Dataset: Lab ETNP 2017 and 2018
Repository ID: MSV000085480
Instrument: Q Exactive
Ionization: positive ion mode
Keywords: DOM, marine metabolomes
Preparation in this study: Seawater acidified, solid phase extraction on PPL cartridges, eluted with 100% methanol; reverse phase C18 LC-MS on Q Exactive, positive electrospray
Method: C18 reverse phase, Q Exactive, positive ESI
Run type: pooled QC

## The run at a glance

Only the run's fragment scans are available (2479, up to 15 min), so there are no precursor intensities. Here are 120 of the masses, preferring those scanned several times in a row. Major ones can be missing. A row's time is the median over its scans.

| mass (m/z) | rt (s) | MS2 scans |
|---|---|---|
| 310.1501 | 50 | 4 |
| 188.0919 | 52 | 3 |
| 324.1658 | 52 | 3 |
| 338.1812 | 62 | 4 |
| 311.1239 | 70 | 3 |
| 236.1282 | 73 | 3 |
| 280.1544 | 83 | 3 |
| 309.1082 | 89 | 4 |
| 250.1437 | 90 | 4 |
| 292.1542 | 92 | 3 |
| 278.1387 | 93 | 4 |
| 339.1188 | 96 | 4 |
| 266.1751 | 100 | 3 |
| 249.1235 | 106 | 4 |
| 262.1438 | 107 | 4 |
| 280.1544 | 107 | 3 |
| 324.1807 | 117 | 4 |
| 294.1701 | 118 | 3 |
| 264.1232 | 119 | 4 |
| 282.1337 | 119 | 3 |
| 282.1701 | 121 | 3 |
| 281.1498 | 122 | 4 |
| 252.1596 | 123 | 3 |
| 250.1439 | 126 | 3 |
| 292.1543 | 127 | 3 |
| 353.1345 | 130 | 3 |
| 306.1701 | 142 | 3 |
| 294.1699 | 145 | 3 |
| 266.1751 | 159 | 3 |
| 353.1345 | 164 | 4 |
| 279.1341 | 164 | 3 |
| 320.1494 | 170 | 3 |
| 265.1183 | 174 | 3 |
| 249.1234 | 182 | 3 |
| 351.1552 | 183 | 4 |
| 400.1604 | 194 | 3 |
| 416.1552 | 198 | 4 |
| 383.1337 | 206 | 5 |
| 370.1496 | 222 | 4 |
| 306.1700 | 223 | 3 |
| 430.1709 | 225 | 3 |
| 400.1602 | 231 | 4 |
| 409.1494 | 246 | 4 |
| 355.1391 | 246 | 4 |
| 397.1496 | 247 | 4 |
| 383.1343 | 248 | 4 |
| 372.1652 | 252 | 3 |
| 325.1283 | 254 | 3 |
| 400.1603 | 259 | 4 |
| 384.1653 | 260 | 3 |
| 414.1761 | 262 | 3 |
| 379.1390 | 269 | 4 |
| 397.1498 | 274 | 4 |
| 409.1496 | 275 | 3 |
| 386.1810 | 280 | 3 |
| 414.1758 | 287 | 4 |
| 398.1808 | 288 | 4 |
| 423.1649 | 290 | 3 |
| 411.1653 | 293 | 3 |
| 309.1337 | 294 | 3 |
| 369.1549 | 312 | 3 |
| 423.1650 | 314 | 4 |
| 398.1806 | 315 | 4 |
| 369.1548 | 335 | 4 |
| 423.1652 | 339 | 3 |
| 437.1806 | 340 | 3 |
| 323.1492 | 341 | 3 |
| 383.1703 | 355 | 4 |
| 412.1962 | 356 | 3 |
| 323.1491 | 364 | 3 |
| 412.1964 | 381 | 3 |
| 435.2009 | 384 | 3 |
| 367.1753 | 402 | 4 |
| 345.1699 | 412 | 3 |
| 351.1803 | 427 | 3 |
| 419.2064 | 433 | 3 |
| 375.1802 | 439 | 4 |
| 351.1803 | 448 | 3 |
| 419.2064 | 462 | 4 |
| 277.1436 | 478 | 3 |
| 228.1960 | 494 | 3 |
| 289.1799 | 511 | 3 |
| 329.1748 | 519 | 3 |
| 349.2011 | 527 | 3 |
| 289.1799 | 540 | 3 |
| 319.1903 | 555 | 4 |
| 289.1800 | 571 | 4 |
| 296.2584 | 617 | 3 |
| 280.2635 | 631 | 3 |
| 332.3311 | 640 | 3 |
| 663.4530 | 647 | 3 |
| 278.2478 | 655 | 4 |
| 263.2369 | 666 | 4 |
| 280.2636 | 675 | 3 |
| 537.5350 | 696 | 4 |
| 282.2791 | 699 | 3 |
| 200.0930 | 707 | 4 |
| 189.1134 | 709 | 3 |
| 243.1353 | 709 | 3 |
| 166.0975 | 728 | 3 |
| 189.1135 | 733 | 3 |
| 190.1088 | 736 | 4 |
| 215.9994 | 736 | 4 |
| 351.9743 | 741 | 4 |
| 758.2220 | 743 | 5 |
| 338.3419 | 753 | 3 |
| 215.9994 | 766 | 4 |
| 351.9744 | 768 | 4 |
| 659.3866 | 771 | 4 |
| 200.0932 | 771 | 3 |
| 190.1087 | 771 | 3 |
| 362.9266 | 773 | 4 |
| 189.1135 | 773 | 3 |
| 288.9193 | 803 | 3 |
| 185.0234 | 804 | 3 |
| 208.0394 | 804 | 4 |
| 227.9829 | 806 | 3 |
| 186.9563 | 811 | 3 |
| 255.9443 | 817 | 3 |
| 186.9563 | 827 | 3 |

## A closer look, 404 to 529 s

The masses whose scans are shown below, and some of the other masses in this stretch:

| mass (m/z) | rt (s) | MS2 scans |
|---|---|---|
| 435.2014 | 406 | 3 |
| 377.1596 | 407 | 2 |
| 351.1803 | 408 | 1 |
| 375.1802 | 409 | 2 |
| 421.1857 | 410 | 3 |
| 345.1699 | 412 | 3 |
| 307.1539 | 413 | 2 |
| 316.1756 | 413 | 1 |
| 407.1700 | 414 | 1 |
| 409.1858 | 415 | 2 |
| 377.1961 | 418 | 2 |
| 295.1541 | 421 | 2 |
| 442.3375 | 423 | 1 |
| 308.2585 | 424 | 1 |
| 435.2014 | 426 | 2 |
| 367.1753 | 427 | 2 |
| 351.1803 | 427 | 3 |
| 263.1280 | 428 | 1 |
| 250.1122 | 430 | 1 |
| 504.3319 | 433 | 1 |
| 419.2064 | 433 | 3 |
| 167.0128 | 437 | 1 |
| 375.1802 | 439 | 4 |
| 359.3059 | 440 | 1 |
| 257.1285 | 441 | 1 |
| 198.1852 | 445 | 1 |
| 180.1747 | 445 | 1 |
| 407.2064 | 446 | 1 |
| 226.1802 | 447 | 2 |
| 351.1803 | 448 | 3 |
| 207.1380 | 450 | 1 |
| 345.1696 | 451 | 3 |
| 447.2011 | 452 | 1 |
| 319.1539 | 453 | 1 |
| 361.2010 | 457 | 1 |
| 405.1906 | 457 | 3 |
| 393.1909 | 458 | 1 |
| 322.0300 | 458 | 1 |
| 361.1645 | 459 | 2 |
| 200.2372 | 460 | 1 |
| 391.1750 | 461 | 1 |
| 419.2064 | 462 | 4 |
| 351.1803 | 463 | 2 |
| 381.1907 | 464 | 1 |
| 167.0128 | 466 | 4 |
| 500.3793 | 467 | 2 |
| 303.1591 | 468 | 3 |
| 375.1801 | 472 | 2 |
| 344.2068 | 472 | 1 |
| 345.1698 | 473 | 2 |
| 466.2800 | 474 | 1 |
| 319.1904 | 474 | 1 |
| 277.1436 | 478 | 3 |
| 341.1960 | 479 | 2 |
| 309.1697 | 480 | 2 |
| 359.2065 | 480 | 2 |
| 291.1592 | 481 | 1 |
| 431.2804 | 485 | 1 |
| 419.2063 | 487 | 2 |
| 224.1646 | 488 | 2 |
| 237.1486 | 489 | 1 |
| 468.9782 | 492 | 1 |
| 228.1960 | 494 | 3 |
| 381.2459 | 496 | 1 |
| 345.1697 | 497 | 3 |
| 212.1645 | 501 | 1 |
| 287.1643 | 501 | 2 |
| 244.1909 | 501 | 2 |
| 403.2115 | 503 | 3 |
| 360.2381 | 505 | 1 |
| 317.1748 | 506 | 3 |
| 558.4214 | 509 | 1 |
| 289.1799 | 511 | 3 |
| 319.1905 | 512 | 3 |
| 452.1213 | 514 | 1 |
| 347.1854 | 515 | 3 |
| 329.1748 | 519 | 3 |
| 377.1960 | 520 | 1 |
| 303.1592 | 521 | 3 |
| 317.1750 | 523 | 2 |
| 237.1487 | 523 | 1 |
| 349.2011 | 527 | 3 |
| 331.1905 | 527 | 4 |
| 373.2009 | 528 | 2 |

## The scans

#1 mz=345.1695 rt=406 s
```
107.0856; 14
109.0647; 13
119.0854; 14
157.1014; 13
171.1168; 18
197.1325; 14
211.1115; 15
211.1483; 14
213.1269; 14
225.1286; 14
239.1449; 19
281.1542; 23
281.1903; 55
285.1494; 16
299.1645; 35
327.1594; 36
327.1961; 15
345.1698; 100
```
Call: The ion is C20H25O5+. Confidence 1.00.
Fragment ions:
107.0856: C8H11+
109.0647: C7H9O+
119.0854: C9H11+
157.1014: C12H13+ (loss of C8H12O5)
171.1168: C13H15+ (loss of C7H10O5)
197.1325: C15H17+ (loss of C5H8O5)
211.1115: C15H15O+ (loss of C5H10O4)
211.1483: C16H19+ (loss of C4H6O5)
213.1269: C15H17O+ (loss of C5H8O4)
225.1286: C16H17O+ (loss of C4H8O4)
281.1542: C19H21O2+ (loss of CH2O2 + H2O)
285.1494: C18H21O3+ (loss of C2H4O2)
299.1645: C19H23O3+ (loss of CH2O2)
327.1594: C20H23O4+ (loss of H2O)
345.1698: precursor

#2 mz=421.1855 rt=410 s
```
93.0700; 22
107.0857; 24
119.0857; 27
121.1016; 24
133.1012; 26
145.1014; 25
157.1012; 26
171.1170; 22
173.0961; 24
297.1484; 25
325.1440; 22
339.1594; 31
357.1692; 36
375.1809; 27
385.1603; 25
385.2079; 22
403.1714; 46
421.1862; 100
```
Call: Likely formula C22H28O8 ([M+H]+, ion C22H29O8+). Confidence 0.86.
Chance of each structure for C22H28O8 [M+H]+:
CC1CC12C(=O)C1=C(C(=O)C2O)C2(C)CCCC(C)(CC(=O)O)C2C(O)C1OC=O, p=10%
something else, p=90%
Fragment ions:
93.0700: C7H9+
107.0857: C8H11+
119.0857: C9H11+
121.1016: C9H13+
133.1012: C10H13+
145.1014: C11H13+
157.1012: C12H13+
171.1170: C13H15+
173.0961: C12H13O+
297.1484: C19H21O3+ (loss of C3H8O5)
325.1440: C20H21O4+
339.1594: C21H23O4+
357.1692: C21H25O5+ (loss of CH2O2 + H2O)
375.1809: C21H27O6+ (loss of CH2O2)
421.1862: precursor

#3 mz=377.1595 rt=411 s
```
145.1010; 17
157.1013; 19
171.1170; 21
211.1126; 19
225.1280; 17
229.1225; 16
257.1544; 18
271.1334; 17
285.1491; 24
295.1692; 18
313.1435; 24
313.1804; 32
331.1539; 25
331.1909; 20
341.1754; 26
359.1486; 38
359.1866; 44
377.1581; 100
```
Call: The ion is C20H25O7+. Confidence 1.00.
Fragment ions:
145.1010: C11H13+
157.1013: C12H13+
171.1170: C13H15+
211.1126: C15H15O+ (loss of C5H10O6)
225.1280: C16H17O+ (loss of C4H8O6)
229.1225: C15H17O2+ (loss of C5H8O5)
257.1544: C17H21O2+ (loss of C3H4O5)
271.1334: C17H19O3+ (loss of C3H6O4)
285.1491: C18H21O3+ (loss of C2H4O4)
313.1435: C19H21O4+ (loss of CH2O2 + H2O)
331.1539: C19H23O5+ (loss of CH2O2)
359.1486: C20H23O6+ (loss of H2O)
377.1581: precursor

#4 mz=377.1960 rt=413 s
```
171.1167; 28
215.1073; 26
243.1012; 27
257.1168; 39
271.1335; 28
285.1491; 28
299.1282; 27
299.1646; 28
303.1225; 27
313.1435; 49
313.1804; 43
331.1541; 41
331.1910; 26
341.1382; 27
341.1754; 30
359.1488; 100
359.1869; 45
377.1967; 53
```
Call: Likely formula C21H28O6 ([M+H]+, ion C21H29O6+). Confidence 0.88.
Fragment ions:
171.1167: C13H15+
215.1073: C14H15O2+ (loss of C7H14O4)
243.1012: C15H15O3+ (loss of C6H14O3)
257.1168: C16H17O3+ (loss of C5H12O3)
271.1335: C17H19O3+ (loss of C4H10O3)
285.1491: C18H21O3+ (loss of C3H8O3)
299.1282: C18H19O4+
299.1646: C19H23O3+ (loss of C2H6O3)
303.1225: C17H19O5+ (loss of C4H10O)
313.1435: C19H21O4+
313.1804: C20H25O3+ (loss of CH2O2 + H2O)
331.1541: C19H23O5+ (loss of C2H6O)
331.1910: C20H27O4+ (loss of CH2O2)
341.1754: C21H25O4+ (loss of 2 H2O)
377.1967: precursor

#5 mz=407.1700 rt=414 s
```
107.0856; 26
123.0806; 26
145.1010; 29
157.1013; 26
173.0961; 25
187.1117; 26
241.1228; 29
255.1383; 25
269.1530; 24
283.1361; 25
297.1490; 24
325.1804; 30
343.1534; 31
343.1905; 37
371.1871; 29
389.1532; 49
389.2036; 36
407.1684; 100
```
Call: Likely formula C21H26O8 ([M+H]+, ion C21H27O8+). Confidence 0.83.
Fragment ions:
107.0856: C8H11+
123.0806: C8H11O+
145.1010: C11H13+
157.1013: C12H13+
173.0961: C12H13O+
187.1117: C13H15O+
241.1228: C16H17O2+ (loss of C5H10O6)
255.1383: C17H19O2+ (loss of C4H8O6)
269.1530: C18H21O2+ (loss of C3H6O6)
297.1490: C19H21O3+ (loss of C2H6O5)
343.1534: C20H23O5+ (loss of CH2O2 + H2O)
407.1684: precursor

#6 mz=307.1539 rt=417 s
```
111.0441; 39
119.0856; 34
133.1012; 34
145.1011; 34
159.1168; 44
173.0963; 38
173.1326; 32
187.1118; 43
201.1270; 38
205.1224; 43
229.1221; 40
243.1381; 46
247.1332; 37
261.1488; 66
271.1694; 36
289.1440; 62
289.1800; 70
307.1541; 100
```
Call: Likely formula C17H22O5 ([M+H]+, ion C17H23O5+). Confidence 0.77.
Fragment ions:
111.0441: C6H7O2+ (loss of C11H16O3)
119.0856: C9H11+ (loss of C8H12O5)
133.1012: C10H13+ (loss of C7H10O5)
145.1011: C11H13+ (loss of C6H10O5)
159.1168: C12H15+ (loss of C5H8O5)
173.0963: C12H13O+ (loss of C5H10O4)
173.1326: C13H17+ (loss of C4H6O5)
187.1118: C13H15O+ (loss of C4H8O4)
201.1270: C14H17O+ (loss of C3H6O4)
205.1224: C13H17O2+ (loss of C4H6O3)
229.1221: C15H17O2+ (loss of C2H6O3)
243.1381: C16H19O2+ (loss of CH2O2 + H2O)
247.1332: C15H19O3+ (loss of C2H4O2)
261.1488: C16H21O3+ (loss of CH2O2)
289.1440: C17H21O4+ (loss of H2O)
307.1541: precursor

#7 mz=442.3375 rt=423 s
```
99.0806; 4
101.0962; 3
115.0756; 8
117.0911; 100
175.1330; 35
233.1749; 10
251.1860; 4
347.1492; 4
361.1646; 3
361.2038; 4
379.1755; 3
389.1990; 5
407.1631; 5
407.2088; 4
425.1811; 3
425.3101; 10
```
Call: Likely PPG (7), CC(O)COC(C)COC(C)COC(C)COC(C)COC(C)COC(C)CO (C21H44O8, [M+NH4]+). Confidence 0.72. Likely class: Organooxygen compounds.
Chance of each structure for C21H44O8 [M+NH4]+:
PPG (7), CC(O)COC(C)COC(C)COC(C)COC(C)COC(C)COC(C)CO, p=72%
CC(O)COCC(C)OCC(C)OCC(C)OCC(C)OCC(C)OCC(C)O, p=4%
something else, p=24%
Fragment ions:
99.0806: C6H11O+
115.0756: C6H11O2+
117.0911: C6H13O2+
175.1330: C9H19O3+
233.1749: C12H25O4+
251.1860: C12H27O5+ (loss of C9H21NO3)
425.3101: C21H45O8+ (loss of NH3)

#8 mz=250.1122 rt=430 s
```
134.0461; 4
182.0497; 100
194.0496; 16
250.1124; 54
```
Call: [M+H]+ of C11H15N5S; best candidate, uncertain: N-(3-methylbut-2-enyl)-2-methylsulfanyl-7H-purin-6-amine, CSc1nc(NCC=C(C)C)c2[nH]cnc2n1. Confidence 0.61.
Chance of each structure for C11H15N5S [M+H]+:
N-(3-methylbut-2-enyl)-2-methylsulfanyl-7H-purin-6-amine, CSc1nc(NCC=C(C)C)c2[nH]cnc2n1, p=61%
something else, p=39%
Fragment ions:
134.0461: C5H4N5+ (loss of C6H12S)
182.0497: C6H8N5S+ (loss of C5H8)
194.0496: C7H8N5S+ (loss of C4H8)
250.1124: precursor

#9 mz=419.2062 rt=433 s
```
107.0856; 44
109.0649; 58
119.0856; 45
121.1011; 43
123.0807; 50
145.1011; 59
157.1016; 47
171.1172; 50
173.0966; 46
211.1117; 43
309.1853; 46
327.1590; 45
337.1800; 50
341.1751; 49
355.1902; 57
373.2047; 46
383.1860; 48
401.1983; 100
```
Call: The ion is C23H31O7+. Confidence 0.99.
Fragment ions:
107.0856: C8H11+
109.0649: C7H9O+
119.0856: C9H11+
121.1011: C9H13+
123.0807: C8H11O+
145.1011: C11H13+
157.1016: C12H13+
171.1172: C13H15+
173.0966: C12H13O+
211.1117: C15H15O+
309.1853: C21H25O2+ (loss of C2H6O5)
327.1590: C20H23O4+ (loss of C3H8O3)
337.1800: C22H25O3+
341.1751: C21H25O4+ (loss of C2H6O3)
355.1902: C22H27O4+ (loss of CH2O2 + H2O)
383.1860: C23H27O5+ (loss of 2 H2O)

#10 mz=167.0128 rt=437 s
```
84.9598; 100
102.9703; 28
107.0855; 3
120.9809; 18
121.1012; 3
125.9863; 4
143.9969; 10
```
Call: Reads as inorganic or metal-containing ion. Confidence 0.80.

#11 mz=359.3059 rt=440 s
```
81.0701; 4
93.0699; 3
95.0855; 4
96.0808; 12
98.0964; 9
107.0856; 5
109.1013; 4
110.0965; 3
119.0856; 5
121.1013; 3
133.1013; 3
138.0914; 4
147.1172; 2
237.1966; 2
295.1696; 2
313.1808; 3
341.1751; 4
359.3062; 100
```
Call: Ranked ion formulas (unconfirmed): C23H39N2O+, score 0.67. The first would be C23H38N2O as [M+H]+. Assuming C23H39N2O+: fragment formulas: 237.1966 C14H25N2O+, 147.1172 C11H15+, 138.0914 C8H12NO+, 133.1013 C10H13+, 121.1013 C9H13+, 119.0856 C9H11+, 110.0965 C7H12N+, 109.1013 C8H13+, 107.0856 C8H11+, 98.0964 C6H12N+, 96.0808 C6H10N+, 95.0855 C7H11+, 93.0699 C7H9+, 81.0701 C6H9+. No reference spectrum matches.

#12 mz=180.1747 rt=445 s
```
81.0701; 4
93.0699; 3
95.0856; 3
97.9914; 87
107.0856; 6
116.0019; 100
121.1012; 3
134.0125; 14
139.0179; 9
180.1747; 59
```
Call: The ion is C12H22N+. This scan alone may not settle the call. Some main peaks are unassigned, so the spectrum may be mixed.

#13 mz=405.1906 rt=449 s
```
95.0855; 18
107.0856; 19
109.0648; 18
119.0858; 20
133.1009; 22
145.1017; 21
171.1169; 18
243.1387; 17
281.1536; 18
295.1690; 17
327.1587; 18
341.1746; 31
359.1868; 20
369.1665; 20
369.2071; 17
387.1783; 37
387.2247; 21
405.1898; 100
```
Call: Likely formula C22H28O7 ([M+H]+, ion C22H29O7+). Confidence 0.87.
Fragment ions:
95.0855: C7H11+
107.0856: C8H11+
109.0648: C7H9O+
119.0858: C9H11+
133.1009: C10H13+
145.1017: C11H13+
171.1169: C13H15+
243.1387: C16H19O2+ (loss of C6H10O5)
281.1536: C19H21O2+ (loss of C3H8O5)
295.1690: C20H23O2+ (loss of C2H6O5)
327.1587: C20H23O4+ (loss of C2H6O3)
341.1746: C21H25O4+ (loss of CH2O2 + H2O)
405.1898: precursor

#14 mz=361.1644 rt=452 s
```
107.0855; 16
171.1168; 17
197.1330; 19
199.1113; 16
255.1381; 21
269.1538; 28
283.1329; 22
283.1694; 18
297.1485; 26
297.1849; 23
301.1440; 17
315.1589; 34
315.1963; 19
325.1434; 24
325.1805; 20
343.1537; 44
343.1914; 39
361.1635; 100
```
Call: Likely formula C20H24O6 ([M+H]+, ion C20H25O6+). Confidence 0.86.
Fragment ions:
107.0855: C8H11+
171.1168: C13H15+ (loss of C7H10O6)
197.1330: C15H17+ (loss of C5H8O6)
199.1113: C14H15O+ (loss of C6H10O5)
255.1381: C17H19O2+ (loss of C3H6O4)
269.1538: C18H21O2+ (loss of C2H4O4)
283.1329: C18H19O3+ (loss of C2H6O3)
283.1694: C19H23O2+ (loss of CH2O4)
297.1485: C19H21O3+ (loss of CH2O2 + H2O)
301.1440: C18H21O4+ (loss of C2H4O2)
315.1589: C19H23O4+ (loss of CH2O2)
325.1434: C20H21O4+ (loss of 2 H2O)
343.1537: C20H23O5+ (loss of H2O)
361.1635: precursor

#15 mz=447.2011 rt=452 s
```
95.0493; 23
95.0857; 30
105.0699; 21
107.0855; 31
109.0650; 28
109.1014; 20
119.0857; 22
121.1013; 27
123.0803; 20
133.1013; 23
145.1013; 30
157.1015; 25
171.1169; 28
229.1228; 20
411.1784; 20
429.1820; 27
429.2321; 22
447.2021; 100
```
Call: Likely formula C24H30O8 ([M+H]+, ion C24H31O8+). Confidence 0.80.
Fragment ions:
95.0493: C6H7O+
95.0857: C7H11+
105.0699: C8H9+
107.0855: C8H11+
109.0650: C7H9O+
109.1014: C8H13+
119.0857: C9H11+
121.1013: C9H13+
123.0803: C8H11O+
133.1013: C10H13+
145.1013: C11H13+
157.1015: C12H13+
171.1169: C13H15+
229.1228: C15H17O2+
447.2021: precursor

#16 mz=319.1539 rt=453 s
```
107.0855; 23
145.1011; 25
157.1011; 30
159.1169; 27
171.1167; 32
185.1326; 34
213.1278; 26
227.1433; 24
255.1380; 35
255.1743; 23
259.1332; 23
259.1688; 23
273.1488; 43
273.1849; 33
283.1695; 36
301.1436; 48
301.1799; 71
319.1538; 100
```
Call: The ion is C18H23O5+. Confidence 1.00.
Fragment ions:
107.0855: C8H11+
145.1011: C11H13+ (loss of C7H10O5)
157.1011: C12H13+ (loss of C6H10O5)
159.1169: C12H15+ (loss of C6H8O5)
171.1167: C13H15+ (loss of C5H8O5)
185.1326: C14H17+ (loss of C4H6O5)
213.1278: C15H17O+ (loss of C3H6O4)
227.1433: C16H19O+ (loss of C2H4O4)
255.1380: C17H19O2+ (loss of CH2O2 + H2O)
259.1332: C16H19O3+ (loss of C2H4O2)
273.1488: C17H21O3+ (loss of CH2O2)
301.1436: C18H21O4+ (loss of H2O)
319.1538: precursor

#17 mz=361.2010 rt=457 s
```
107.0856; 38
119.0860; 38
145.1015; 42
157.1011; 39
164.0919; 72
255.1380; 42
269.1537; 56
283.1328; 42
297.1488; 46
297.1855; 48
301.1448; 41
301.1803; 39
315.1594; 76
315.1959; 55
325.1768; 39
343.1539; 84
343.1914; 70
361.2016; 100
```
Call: The ion is C21H29O5+. Confidence 1.00.
Chance of each structure for C21H28O5 [M+H]+:
Aldosterone, CC12CCC(=O)C=C1CCC1C2C(O)CC2(C=O)C(C(=O)CO)CCC12, p=12%
something else, p=88%
Fragment ions:
107.0856: C8H11+
119.0860: C9H11+
145.1015: C11H13+
157.1011: C12H13+
255.1380: C17H19O2+ (loss of C4H10O3)
269.1537: C18H21O2+ (loss of C3H8O3)
283.1328: C18H19O3+
297.1488: C19H21O3+
297.1855: C20H25O2+ (loss of CH2O2 + H2O)
301.1803: C19H25O3+ (loss of C2H4O2)
315.1594: C19H23O4+ (loss of C2H6O)
315.1959: C20H27O3+ (loss of CH2O2)
343.1914: C21H27O4+ (loss of H2O)
361.2016: precursor

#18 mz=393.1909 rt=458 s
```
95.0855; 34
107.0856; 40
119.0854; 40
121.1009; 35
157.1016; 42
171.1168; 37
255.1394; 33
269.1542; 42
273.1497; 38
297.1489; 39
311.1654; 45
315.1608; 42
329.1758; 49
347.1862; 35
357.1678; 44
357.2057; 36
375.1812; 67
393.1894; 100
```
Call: Likely formula C21H28O7 ([M+H]+, ion C21H29O7+). Confidence 0.87.
Fragment ions:
95.0855: C7H11+
107.0856: C8H11+
119.0854: C9H11+
121.1009: C9H13+
157.1016: C12H13+
171.1168: C13H15+
269.1542: C18H21O2+ (loss of C3H8O5)
273.1497: C17H21O3+ (loss of C4H8O4)
297.1489: C19H21O3+
329.1758: C20H25O4+ (loss of CH2O2 + H2O)
347.1862: C20H27O5+ (loss of CH2O2)
375.1812: C21H27O6+ (loss of H2O)
393.1894: precursor

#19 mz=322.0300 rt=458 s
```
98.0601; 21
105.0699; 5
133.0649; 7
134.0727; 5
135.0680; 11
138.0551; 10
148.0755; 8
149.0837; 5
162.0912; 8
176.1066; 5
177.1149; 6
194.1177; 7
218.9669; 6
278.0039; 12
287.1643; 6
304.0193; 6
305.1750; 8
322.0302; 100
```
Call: Losses from the precursor: H2O to 304.0193. Small ions: 105.0699 C8H9+, 98.0601 C5H8NO+. Ranked ion formulas (unconfirmed): C15H13ClNO3S+, score 0.12. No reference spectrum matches.

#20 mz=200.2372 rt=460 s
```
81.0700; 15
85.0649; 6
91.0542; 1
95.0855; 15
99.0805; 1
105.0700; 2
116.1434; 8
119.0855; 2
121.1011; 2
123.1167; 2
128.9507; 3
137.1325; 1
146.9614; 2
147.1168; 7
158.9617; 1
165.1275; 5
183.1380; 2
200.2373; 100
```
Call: Best ion formula, uncertain: C13H30N+.

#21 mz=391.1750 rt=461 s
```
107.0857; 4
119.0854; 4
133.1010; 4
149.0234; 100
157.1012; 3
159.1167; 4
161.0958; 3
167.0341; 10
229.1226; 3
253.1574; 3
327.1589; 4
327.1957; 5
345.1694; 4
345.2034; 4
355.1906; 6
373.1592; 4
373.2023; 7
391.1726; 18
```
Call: Likely formula C21H26O7 ([M+H]+, ion C21H27O7+). Confidence 0.80.
Fragment ions:
133.1010: C10H13+
149.0234: C8H5O3+
167.0341: C8H7O4+
327.1589: C20H23O4+ (loss of CH2O2 + H2O)
345.1694: C20H25O5+ (loss of CH2O2)
391.1726: precursor

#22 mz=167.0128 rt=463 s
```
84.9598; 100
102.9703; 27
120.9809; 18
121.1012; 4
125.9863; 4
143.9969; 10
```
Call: Reads as inorganic or metal-containing ion. Confidence 0.80.

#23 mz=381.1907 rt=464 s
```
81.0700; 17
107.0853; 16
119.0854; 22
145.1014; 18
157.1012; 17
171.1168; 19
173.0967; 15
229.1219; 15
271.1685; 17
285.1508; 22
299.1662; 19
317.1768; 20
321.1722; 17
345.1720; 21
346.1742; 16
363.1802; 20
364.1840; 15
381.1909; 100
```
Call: Likely formula C20H28O7 ([M+H]+, ion C20H29O7+). Confidence 0.82.
Fragment ions:
81.0700: C6H9+
107.0853: C8H11+
119.0854: C9H11+
145.1014: C11H13+
157.1012: C12H13+
171.1168: C13H15+
173.0967: C12H13O+
229.1219: C15H17O2+ (loss of C5H12O5)
363.1802: C20H27O6+ (loss of H2O)
381.1909: precursor

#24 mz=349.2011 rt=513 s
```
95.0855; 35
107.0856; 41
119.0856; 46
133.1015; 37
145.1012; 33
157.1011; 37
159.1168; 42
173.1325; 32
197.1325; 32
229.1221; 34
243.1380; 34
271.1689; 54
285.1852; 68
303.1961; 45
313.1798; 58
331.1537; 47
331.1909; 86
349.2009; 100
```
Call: Likely formula C20H28O5 ([M+H]+, ion C20H29O5+). Confidence 0.88.
Fragment ions:
95.0855: C7H11+
107.0856: C8H11+
119.0856: C9H11+
133.1015: C10H13+
145.1012: C11H13+
157.1011: C12H13+ (loss of C8H16O5)
159.1168: C12H15+ (loss of C8H14O5)
173.1325: C13H17+ (loss of C7H12O5)
197.1325: C15H17+ (loss of C5H12O5)
229.1221: C15H17O2+ (loss of C5H12O3)
243.1380: C16H19O2+ (loss of C4H10O3)
271.1689: C18H23O2+ (loss of C2H6O3)
285.1852: C19H25O2+ (loss of CH2O2 + H2O)
303.1961: C19H27O3+ (loss of CH2O2)
313.1798: C20H25O3+ (loss of 2 H2O)
331.1909: C20H27O4+ (loss of H2O)
349.2009: precursor

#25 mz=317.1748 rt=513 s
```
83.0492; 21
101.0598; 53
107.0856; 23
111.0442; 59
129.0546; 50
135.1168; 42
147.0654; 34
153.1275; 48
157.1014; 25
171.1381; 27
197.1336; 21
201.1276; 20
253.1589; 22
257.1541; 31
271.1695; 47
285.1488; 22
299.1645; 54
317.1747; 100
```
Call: The ion is C19H25O4+. Confidence 0.98.
Fragment ions:
83.0492: C5H7O+
101.0598: C5H9O2+
107.0856: C8H11+
111.0442: C6H7O2+
129.0546: C6H9O3+ (loss of C13H16O)
135.1168: C10H15+ (loss of C9H10O4)
147.0654: C6H11O4+ (loss of C13H14)
153.1275: C10H17O+ (loss of C9H8O3)
157.1014: C12H13+ (loss of C7H12O4)
171.1381: C10H19O2+ (loss of C9H6O2)
197.1336: C15H17+ (loss of C4H8O4)
201.1276: C14H17O+ (loss of C5H8O3)
253.1589: C18H21O+ (loss of CH2O2 + H2O)
257.1541: C17H21O2+ (loss of C2H4O2)
271.1695: C18H23O2+ (loss of CH2O2)
285.1488: C18H21O3+ (loss of CH4O)
299.1645: C19H23O3+ (loss of H2O)
317.1747: precursor

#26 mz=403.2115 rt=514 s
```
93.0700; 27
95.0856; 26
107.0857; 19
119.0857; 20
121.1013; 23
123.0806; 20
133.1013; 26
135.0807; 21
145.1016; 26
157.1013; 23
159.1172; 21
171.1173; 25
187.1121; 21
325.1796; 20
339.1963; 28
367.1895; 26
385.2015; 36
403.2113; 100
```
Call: The ion is C23H31O6+. Confidence 0.99.
Fragment ions:
93.0700: C7H9+
95.0856: C7H11+
107.0857: C8H11+
119.0857: C9H11+
121.1013: C9H13+
123.0806: C8H11O+
133.1013: C10H13+
135.0807: C9H11O+
145.1016: C11H13+
157.1013: C12H13+
159.1172: C12H15+
171.1173: C13H15+
187.1121: C13H15O+
325.1796: C21H25O3+ (loss of C2H6O3)
339.1963: C22H27O3+ (loss of CH2O2 + H2O)
367.1895: C23H27O4+ (loss of 2 H2O)
385.2015: C23H29O5+ (loss of H2O)
403.2113: precursor

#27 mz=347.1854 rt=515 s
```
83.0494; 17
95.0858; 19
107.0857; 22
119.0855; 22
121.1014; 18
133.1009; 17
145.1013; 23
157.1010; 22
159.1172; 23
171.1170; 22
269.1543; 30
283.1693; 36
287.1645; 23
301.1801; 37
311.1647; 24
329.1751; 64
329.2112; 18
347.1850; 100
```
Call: The ion is C20H27O5+. Confidence 1.00.
Fragment ions:
83.0494: C5H7O+
95.0858: C7H11+
107.0857: C8H11+
119.0855: C9H11+
121.1014: C9H13+
133.1009: C10H13+
145.1013: C11H13+
157.1010: C12H13+ (loss of C8H14O5)
159.1172: C12H15+ (loss of C8H12O5)
171.1170: C13H15+ (loss of C7H12O5)
269.1543: C18H21O2+ (loss of C2H6O3)
283.1693: C19H23O2+ (loss of CH2O2 + H2O)
287.1645: C18H23O3+ (loss of C2H4O2)
301.1801: C19H25O3+ (loss of CH2O2)
311.1647: C20H23O3+ (loss of 2 H2O)
329.1751: C20H25O4+ (loss of H2O)
347.1850: precursor

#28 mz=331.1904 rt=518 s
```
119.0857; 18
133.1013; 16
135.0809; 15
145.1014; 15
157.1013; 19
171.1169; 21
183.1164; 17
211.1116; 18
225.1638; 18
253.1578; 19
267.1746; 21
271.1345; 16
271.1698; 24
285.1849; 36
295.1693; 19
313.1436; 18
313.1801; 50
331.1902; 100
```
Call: The ion is C20H27O4+. Confidence 1.00.
Fragment ions:
119.0857: C9H11+
133.1013: C10H13+ (loss of C10H14O4)
135.0809: C9H11O+ (loss of C11H16O3)
145.1014: C11H13+ (loss of C9H14O4)
157.1013: C12H13+ (loss of C8H14O4)
171.1169: C13H15+ (loss of C7H12O4)
183.1164: C14H15+ (loss of C6H12O4)
211.1116: C15H15O+ (loss of C5H12O3)
225.1638: C17H21+ (loss of C3H6O4)
267.1746: C19H23O+ (loss of CH2O2 + H2O)
271.1698: C18H23O2+ (loss of C2H4O2)
285.1849: C19H25O2+ (loss of CH2O2)
295.1693: C20H23O2+ (loss of 2 H2O)
313.1801: C20H25O3+ (loss of H2O)
331.1902: precursor

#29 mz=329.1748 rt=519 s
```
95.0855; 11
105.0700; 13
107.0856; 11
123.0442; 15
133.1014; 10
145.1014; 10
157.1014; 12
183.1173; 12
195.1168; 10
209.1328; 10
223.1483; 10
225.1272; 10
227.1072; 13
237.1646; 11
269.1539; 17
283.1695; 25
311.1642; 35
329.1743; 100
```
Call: The ion is C20H25O4+. Confidence 1.00.
Fragment ions:
95.0855: C7H11+
105.0700: C8H9+
107.0856: C8H11+
123.0442: C7H7O2+
133.1014: C10H13+ (loss of C10H12O4)
145.1014: C11H13+ (loss of C9H12O4)
157.1014: C12H13+ (loss of C8H12O4)
183.1173: C14H15+ (loss of C6H10O4)
195.1168: C15H15+ (loss of C5H10O4)
209.1328: C16H17+ (loss of C4H8O4)
223.1483: C17H19+ (loss of C3H6O4)
225.1272: C16H17O+ (loss of C4H8O3)
227.1072: C15H15O2+ (loss of C5H10O2)
237.1646: C18H21+ (loss of C2H4O4)
269.1539: C18H21O2+ (loss of C2H4O2)
283.1695: C19H23O2+ (loss of CH2O2)
311.1642: C20H23O3+ (loss of H2O)
329.1743: precursor

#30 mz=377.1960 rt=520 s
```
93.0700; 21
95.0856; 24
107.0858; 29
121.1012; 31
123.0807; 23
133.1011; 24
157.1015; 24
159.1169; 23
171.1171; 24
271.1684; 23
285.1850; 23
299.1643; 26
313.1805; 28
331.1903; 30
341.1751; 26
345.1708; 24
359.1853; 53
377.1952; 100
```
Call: Likely formula C21H28O6 ([M+H]+, ion C21H29O6+). Confidence 0.83. Likely class: Prenol lipids.
Chance of each structure for C21H28O6 [M+H]+:
picrasin B, COC1=C(C)C2CC(=O)OC3CC4C(C)CC(O)C(=O)C4(C)C(C1=O)C32C, p=21%
COC1CC(C)C2CC3OC(=O)CC4C(C)=C(O)C(=O)C(C2(C)C1=O)C34C (in silico), p=4%
something else, p=75%
Fragment ions:
93.0700: C7H9+
95.0856: C7H11+
107.0858: C8H11+
121.1012: C9H13+
123.0807: C8H11O+
133.1011: C10H13+
157.1015: C12H13+
159.1169: C12H15+
171.1171: C13H15+
285.1850: C19H25O2+ (loss of C2H4O4)
299.1643: C19H23O3+ (loss of C2H6O3)
313.1805: C20H25O3+ (loss of CH2O2 + H2O)
331.1903: C20H27O4+ (loss of CH2O2)
341.1751: C21H25O4+ (loss of 2 H2O)
345.1708: C20H25O5+ (loss of CH4O)
359.1853: C21H27O5+ (loss of H2O)
377.1952: precursor

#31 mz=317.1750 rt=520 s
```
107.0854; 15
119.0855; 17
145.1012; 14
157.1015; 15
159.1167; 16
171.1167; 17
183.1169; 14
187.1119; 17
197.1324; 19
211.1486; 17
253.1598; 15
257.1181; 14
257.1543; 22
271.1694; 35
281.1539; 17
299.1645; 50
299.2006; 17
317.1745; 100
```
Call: The ion is C19H25O4+. Confidence 1.00.
Fragment ions:
107.0854: C8H11+
119.0855: C9H11+ (loss of C10H14O4)
145.1012: C11H13+ (loss of C8H12O4)
157.1015: C12H13+ (loss of C7H12O4)
159.1167: C12H15+ (loss of C7H10O4)
171.1167: C13H15+ (loss of C6H10O4)
183.1169: C14H15+ (loss of C5H10O4)
187.1119: C13H15O+ (loss of C6H10O3)
197.1324: C15H17+ (loss of C4H8O4)
211.1486: C16H19+ (loss of C3H6O4)
253.1598: C18H21O+ (loss of CH2O2 + H2O)
257.1181: C16H17O3+ (loss of C3H8O)
257.1543: C17H21O2+ (loss of C2H4O2)
271.1694: C18H23O2+ (loss of CH2O2)
281.1539: C19H21O2+ (loss of 2 H2O)
299.1645: C19H23O3+ (loss of H2O)
317.1745: precursor

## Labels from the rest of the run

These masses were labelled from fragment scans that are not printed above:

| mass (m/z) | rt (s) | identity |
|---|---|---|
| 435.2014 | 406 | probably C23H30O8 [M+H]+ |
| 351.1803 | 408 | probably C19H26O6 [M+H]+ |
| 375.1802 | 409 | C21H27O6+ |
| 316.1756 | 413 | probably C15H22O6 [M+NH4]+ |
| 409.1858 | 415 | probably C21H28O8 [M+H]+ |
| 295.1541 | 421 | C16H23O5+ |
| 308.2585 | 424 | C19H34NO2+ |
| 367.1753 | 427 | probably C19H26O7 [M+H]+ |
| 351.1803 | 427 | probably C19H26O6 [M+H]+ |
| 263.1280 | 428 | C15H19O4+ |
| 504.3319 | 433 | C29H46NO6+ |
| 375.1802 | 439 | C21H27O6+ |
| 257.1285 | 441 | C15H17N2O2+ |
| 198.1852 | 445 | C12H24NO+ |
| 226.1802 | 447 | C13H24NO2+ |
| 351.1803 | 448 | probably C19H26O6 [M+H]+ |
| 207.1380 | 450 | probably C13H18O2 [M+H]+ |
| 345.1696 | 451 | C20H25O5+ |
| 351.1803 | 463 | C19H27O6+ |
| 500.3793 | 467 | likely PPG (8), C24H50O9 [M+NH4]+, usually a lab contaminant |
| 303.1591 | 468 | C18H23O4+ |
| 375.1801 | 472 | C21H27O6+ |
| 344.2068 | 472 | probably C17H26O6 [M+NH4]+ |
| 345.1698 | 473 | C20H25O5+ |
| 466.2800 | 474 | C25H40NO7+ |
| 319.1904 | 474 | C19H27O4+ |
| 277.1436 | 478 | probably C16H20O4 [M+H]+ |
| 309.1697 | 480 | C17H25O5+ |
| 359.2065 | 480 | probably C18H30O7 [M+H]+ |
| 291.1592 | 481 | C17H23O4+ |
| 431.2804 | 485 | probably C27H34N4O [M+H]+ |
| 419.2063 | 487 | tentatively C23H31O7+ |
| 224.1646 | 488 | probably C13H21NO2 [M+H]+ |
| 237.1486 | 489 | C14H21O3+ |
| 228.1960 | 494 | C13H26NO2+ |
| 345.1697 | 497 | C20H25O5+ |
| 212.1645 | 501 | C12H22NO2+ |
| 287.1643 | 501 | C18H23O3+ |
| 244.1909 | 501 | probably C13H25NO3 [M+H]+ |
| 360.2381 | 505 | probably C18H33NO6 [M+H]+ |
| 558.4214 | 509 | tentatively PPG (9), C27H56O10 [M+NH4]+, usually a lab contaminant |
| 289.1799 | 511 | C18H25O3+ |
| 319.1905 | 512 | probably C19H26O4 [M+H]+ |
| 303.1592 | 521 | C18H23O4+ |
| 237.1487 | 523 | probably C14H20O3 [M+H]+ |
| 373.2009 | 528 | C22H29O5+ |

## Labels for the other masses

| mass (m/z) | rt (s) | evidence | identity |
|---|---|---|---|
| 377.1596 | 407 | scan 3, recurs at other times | C20H25O7+ (perhaps background, or a peak's tail) |
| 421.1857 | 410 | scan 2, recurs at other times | probably C22H28O8 [M+H]+ (perhaps background, or a peak's tail) |
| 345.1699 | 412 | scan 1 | C20H25O5+ |
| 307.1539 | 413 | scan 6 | probably C17H22O5 [M+H]+ |
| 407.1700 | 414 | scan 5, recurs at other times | probably C21H26O8 [M+H]+ (perhaps background, or a peak's tail) |
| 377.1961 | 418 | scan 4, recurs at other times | probably C21H28O6 [M+H]+ (perhaps background, or a peak's tail) |
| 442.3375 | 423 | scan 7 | likely PPG (7), C21H44O8 [M+NH4]+, usually a lab contaminant |
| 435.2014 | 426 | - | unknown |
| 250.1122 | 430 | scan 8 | tentatively N-(3-methylbut-2-enyl)-2-methylsulfanyl-7H-purin-6-amine, C11H15N5S [M+H]+ |
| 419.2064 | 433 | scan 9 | C23H31O7+ |
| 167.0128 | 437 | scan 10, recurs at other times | probably an inorganic or metal-containing ion (perhaps background, or a peak's tail) |
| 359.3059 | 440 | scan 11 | unknown |
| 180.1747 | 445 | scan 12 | probably C12H22N+ (the spectrum may be mixed) |
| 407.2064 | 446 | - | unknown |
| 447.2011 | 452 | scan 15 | probably C24H30O8 [M+H]+ |
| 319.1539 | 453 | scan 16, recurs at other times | C18H23O5+ (perhaps background, or a peak's tail) |
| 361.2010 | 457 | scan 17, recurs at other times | C21H29O5+ (perhaps background, or a peak's tail) |
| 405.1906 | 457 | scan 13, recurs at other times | probably C22H28O7 [M+H]+ (perhaps background, or a peak's tail) |
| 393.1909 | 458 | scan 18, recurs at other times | probably C21H28O7 [M+H]+ (perhaps background, or a peak's tail) |
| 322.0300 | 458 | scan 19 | unknown |
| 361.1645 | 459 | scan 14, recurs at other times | probably C20H24O6 [M+H]+ (perhaps background, or a peak's tail) |
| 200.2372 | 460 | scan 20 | tentatively C13H30N+ |
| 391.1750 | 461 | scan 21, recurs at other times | probably C21H26O7 [M+H]+ (perhaps background, or a peak's tail) |
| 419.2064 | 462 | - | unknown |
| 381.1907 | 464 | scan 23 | probably C20H28O7 [M+H]+ |
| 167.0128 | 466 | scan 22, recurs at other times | probably an inorganic or metal-containing ion (perhaps background, or a peak's tail) |
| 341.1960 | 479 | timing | probably [M+H-H2O]+ of the molecule that gives 359.2065 (C18H30O7) |
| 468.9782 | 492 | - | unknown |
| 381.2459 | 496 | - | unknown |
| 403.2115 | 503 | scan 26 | C23H31O6+ |
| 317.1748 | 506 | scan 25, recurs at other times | C19H25O4+ (perhaps background, or a peak's tail) |
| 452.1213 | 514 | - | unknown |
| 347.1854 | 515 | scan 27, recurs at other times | C20H27O5+ (perhaps background, or a peak's tail) |
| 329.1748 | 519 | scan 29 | C20H25O4+ |
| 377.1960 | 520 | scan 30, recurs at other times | probably C21H28O6 [M+H]+ (perhaps background, or a peak's tail) |
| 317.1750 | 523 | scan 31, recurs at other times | C19H25O4+ (perhaps background, or a peak's tail) |
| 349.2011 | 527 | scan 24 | probably C20H28O5 [M+H]+ |
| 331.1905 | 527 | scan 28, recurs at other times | C20H27O4+ (perhaps background, or a peak's tail) |

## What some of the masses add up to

- At 480 s, 2 masses probably come from one molecule, C18H30O7: 359.2065 [M+H]+ and 341.1960 [M+H-H2O]+.